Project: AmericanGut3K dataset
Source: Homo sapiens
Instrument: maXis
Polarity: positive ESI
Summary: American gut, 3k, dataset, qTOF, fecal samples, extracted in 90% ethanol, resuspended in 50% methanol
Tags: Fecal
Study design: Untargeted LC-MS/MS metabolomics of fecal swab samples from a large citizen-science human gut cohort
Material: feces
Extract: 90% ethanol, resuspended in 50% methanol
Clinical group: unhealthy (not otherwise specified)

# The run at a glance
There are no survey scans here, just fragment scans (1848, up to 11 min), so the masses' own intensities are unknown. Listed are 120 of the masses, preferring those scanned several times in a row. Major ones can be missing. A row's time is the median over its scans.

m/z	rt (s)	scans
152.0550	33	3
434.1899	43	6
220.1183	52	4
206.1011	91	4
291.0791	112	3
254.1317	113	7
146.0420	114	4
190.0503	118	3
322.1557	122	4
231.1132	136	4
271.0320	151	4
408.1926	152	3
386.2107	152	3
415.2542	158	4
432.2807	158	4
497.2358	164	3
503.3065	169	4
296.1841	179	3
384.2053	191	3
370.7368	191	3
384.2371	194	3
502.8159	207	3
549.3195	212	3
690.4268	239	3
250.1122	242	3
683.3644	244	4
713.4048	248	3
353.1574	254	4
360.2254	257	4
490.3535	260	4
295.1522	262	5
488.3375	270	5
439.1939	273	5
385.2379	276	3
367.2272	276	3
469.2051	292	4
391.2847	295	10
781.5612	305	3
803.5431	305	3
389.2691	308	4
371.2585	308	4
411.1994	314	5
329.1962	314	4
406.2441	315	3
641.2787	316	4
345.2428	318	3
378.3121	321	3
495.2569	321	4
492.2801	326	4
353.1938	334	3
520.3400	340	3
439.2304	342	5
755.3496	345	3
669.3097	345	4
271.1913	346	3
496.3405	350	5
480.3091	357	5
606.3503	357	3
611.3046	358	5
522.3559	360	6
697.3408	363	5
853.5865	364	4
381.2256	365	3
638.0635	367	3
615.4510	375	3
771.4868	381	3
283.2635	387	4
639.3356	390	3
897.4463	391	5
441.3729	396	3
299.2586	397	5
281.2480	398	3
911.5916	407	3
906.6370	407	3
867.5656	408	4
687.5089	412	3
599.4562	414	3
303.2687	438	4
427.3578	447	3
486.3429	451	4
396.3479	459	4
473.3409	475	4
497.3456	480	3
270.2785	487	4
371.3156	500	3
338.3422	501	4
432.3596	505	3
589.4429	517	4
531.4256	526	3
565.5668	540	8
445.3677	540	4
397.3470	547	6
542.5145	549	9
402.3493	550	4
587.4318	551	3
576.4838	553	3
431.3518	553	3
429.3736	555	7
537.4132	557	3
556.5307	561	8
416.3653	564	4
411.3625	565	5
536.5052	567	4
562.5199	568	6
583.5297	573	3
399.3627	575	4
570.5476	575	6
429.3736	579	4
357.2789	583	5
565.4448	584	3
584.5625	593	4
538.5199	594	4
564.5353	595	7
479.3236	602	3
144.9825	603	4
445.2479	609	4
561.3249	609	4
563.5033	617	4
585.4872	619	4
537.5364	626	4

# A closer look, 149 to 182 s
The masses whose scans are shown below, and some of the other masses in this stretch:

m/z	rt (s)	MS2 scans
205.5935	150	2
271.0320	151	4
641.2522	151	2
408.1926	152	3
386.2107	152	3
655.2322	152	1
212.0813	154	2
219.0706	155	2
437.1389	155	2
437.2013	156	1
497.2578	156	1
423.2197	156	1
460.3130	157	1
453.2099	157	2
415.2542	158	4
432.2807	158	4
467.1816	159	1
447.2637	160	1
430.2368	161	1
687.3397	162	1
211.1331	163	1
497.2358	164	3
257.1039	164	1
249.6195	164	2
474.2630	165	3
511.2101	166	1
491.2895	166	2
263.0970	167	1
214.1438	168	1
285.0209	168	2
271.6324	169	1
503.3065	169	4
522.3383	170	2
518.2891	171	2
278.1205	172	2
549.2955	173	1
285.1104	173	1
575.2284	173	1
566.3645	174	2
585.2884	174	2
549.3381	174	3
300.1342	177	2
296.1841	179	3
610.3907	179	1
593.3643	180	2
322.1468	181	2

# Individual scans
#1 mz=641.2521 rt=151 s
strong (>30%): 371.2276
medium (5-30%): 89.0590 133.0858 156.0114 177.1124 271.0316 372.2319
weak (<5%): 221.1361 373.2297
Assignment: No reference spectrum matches. No formula scored well. Low-mass fragments fit 133.0858 C6H13O3+, 89.0590 C4H9O2+.

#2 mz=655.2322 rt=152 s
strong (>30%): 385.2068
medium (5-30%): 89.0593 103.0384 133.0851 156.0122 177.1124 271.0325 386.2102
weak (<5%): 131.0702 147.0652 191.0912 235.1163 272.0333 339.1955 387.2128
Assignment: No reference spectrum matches. No formula scored well. Low-mass fragments fit 103.0384 C4H7O3+, 89.0593 C4H9O2+.

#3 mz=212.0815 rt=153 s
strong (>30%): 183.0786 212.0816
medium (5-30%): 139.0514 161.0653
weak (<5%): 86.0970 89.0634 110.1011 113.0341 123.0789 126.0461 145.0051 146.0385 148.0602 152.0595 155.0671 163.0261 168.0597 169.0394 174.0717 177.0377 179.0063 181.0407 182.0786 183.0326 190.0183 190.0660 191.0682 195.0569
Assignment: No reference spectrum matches. No formula scored well. Neutral losses: C2H4O2 to 152.0595.

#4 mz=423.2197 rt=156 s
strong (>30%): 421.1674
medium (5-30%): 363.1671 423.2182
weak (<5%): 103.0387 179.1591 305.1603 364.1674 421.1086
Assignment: Ion formula probably C26H32ClN2O+. This scan alone may not settle the call. Much of the strong signal is not assigned to this ion.

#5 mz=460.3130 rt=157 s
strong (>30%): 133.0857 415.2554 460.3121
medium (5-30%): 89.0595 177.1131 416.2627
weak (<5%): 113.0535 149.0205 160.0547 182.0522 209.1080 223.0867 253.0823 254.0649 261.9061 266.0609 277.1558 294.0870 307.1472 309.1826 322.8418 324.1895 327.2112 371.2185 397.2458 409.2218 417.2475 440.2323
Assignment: Ion formula probably C20H46NO10+. This scan alone may not settle the call.

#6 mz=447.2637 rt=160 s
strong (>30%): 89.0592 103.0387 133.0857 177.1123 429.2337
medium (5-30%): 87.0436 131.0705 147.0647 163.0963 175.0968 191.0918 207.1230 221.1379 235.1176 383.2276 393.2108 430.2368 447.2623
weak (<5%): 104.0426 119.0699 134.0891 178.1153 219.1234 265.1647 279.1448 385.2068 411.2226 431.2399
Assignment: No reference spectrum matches. No formula scored well. Low-mass fragments fit 163.0963 C7H15O4+, 133.0857 C6H13O3+, 131.0705 C6H11O3+, 103.0387 C4H7O3+, 89.0592 C4H9O2+, 87.0436 C4H7O2+.

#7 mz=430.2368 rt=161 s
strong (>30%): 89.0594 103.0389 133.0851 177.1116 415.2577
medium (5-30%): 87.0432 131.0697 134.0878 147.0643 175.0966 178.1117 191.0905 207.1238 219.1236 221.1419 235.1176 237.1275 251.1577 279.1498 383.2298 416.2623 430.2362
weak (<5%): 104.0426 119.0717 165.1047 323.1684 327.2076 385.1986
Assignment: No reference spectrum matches. No formula scored well. Low-mass fragments fit 103.0389 C4H7O3+, 89.0594 C4H9O2+.

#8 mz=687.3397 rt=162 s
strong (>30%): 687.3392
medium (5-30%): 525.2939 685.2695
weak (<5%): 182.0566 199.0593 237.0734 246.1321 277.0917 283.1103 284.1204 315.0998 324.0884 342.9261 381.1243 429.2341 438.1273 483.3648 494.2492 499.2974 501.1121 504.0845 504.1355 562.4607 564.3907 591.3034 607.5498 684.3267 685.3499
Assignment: Ion formula probably C28H56NaO17+. This scan alone may not settle the call.

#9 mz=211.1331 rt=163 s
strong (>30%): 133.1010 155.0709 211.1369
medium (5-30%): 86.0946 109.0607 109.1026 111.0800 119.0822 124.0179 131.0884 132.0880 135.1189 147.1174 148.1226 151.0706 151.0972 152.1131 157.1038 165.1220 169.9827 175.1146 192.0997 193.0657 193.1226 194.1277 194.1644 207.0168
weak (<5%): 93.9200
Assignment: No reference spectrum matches. No formula scored well. Neutral losses: H2O to 193.1226, C4H8 to 155.0709, CH2O2 + H2O to 147.1174. Low-mass fragments fit 133.1010 C10H13+, 111.0800 C7H11O+.

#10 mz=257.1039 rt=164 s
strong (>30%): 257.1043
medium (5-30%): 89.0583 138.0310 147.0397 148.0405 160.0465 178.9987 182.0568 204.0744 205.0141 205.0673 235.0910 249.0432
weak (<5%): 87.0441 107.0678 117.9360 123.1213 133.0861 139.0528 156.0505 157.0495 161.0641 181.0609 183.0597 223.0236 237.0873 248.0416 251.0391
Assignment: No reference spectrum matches. No formula scored well. Low-mass fragments fit 157.0495 C7H9O4+, 133.0861 C6H13O3+, 87.0441 C4H7O2+.

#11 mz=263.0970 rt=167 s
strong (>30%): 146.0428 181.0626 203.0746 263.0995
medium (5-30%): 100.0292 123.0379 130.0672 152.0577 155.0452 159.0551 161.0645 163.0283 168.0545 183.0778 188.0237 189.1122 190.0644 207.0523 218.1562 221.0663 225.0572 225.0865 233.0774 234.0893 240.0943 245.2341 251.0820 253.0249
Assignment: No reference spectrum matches. No formula scored well. Neutral losses: C2H4O2 to 203.0746. Low-mass fragments fit 155.0452 C6H7N2O3+.

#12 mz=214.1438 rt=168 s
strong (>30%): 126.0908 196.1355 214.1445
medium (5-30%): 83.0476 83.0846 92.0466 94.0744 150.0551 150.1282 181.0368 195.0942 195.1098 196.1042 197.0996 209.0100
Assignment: C11H20NO3+; most likely C11H19NO3 as [M+H]+. No structure assigned. This scan alone may not settle the call. Estimated probability 0.91.
Peak formulas, by exact mass: m/z 83.0846 C6H11+ (C5H9NO3 lost); m/z 126.0908 C7H12NO+ (C4H8O2 lost); m/z 150.1282 C10H16N+ (CH2O2 + H2O lost); m/z 214.1445 C11H20NO3+ precursor

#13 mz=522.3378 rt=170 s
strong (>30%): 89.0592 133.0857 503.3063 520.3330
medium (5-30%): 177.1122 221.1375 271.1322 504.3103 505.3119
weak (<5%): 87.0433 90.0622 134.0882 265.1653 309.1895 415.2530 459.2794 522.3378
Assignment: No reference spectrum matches. No formula scored well. Low-mass fragments fit 133.0857 C6H13O3+, 89.0592 C4H9O2+.

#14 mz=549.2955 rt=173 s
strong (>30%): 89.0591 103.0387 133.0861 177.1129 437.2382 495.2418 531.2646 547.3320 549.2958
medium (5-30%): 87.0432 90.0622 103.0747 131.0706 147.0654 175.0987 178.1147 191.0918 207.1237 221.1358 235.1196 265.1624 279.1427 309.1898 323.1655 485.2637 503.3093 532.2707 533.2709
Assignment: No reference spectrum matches. No formula scored well. Low-mass fragments fit 147.0654 C6H11O4+, 133.0861 C6H13O3+, 131.0706 C6H11O3+, 103.0387 C4H7O3+, 89.0591 C4H9O2+.

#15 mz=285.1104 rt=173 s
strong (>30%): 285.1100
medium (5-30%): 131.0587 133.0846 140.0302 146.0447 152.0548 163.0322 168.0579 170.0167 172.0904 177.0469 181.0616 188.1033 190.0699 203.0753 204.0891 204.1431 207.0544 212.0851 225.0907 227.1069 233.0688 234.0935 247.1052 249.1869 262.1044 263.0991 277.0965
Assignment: Ion formula probably C15H18NaO4+. This scan alone may not settle the call.

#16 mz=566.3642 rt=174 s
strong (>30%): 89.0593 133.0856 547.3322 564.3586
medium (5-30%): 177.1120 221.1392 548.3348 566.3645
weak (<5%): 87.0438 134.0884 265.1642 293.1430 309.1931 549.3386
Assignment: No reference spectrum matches. No formula scored well. Low-mass fragments fit 133.0856 C6H13O3+, 89.0593 C4H9O2+.

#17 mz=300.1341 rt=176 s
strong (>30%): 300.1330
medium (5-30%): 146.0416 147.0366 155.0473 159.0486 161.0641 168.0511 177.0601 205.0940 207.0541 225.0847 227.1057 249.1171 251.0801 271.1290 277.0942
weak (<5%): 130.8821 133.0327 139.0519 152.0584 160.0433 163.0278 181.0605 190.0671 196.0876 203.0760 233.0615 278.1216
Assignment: The ion is C16H18N3O3+. This scan alone may not settle the call.

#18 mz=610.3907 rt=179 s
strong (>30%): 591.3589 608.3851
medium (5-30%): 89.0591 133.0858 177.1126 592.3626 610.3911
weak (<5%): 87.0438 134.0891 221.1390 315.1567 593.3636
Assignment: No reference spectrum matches. No formula scored well. Low-mass fragments fit 133.0858 C6H13O3+, 89.0591 C4H9O2+.

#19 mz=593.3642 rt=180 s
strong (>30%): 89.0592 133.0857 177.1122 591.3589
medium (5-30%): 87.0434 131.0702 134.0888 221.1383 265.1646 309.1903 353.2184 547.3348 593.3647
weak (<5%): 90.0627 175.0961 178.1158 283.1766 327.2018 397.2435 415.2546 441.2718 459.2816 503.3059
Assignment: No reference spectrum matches. No formula scored well. Low-mass fragments fit 133.0857 C6H13O3+, 131.0702 C6H11O3+, 89.0592 C4H9O2+, 87.0434 C4H7O2+.

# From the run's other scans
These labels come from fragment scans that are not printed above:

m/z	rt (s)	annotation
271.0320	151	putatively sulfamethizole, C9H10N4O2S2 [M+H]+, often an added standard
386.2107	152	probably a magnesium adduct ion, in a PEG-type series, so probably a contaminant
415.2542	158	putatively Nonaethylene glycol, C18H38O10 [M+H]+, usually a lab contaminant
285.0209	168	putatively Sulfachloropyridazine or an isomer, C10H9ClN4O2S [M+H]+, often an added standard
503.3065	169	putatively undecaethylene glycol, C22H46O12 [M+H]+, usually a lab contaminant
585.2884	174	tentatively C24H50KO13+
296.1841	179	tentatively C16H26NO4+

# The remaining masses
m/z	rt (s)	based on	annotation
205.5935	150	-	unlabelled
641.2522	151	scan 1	unlabelled
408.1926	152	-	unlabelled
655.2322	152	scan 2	unlabelled
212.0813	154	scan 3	unlabelled
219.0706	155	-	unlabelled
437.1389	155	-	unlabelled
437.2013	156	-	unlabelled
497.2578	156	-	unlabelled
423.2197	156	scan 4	tentatively C26H32ClN2O+ (the spectrum may be mixed)
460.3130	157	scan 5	tentatively C20H46NO10+
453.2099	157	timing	probably [M+K]+ of the molecule that gives 415.2542 (putatively Nonaethylene glycol), usually a lab contaminant
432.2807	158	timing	probably [M+NH4]+ of the molecule that gives 415.2542 (putatively Nonaethylene glycol), usually a lab contaminant
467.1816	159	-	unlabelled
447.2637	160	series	likely a PEG-type polymer or detergent, in a series 44.026 Da apart in neutral mass
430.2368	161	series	likely a PEG-type polymer or detergent, in a series 44.026 Da apart in neutral mass
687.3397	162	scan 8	tentatively C28H56NaO17+
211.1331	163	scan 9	unlabelled
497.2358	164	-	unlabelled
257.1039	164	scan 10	unlabelled
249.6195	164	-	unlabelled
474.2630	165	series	likely a PEG-type polymer or detergent, in a series 44.026 Da apart in neutral mass
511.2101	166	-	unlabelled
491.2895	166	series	likely a PEG-type polymer or detergent, in a series 44.026 Da apart in neutral mass
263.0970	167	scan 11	unlabelled
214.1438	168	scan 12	probably C11H19NO3 [M+H]+
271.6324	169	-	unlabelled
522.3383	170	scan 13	unlabelled
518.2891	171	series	likely a PEG-type polymer or detergent, in a series 44.026 Da apart in neutral mass
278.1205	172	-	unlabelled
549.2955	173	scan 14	unlabelled
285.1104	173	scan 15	tentatively C15H18NaO4+
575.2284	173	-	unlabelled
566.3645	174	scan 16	unlabelled
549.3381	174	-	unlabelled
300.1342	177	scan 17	probably C16H18N3O3+
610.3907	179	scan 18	unlabelled
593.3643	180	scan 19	unlabelled
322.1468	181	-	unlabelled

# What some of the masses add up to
- At 158 s, 3 masses probably come from one molecule, putatively Nonaethylene glycol (C18H38O10), usually a lab contaminant: 415.2542 [M+H]+, 432.2807 [M+NH4]+ and 453.2099 [M+K]+.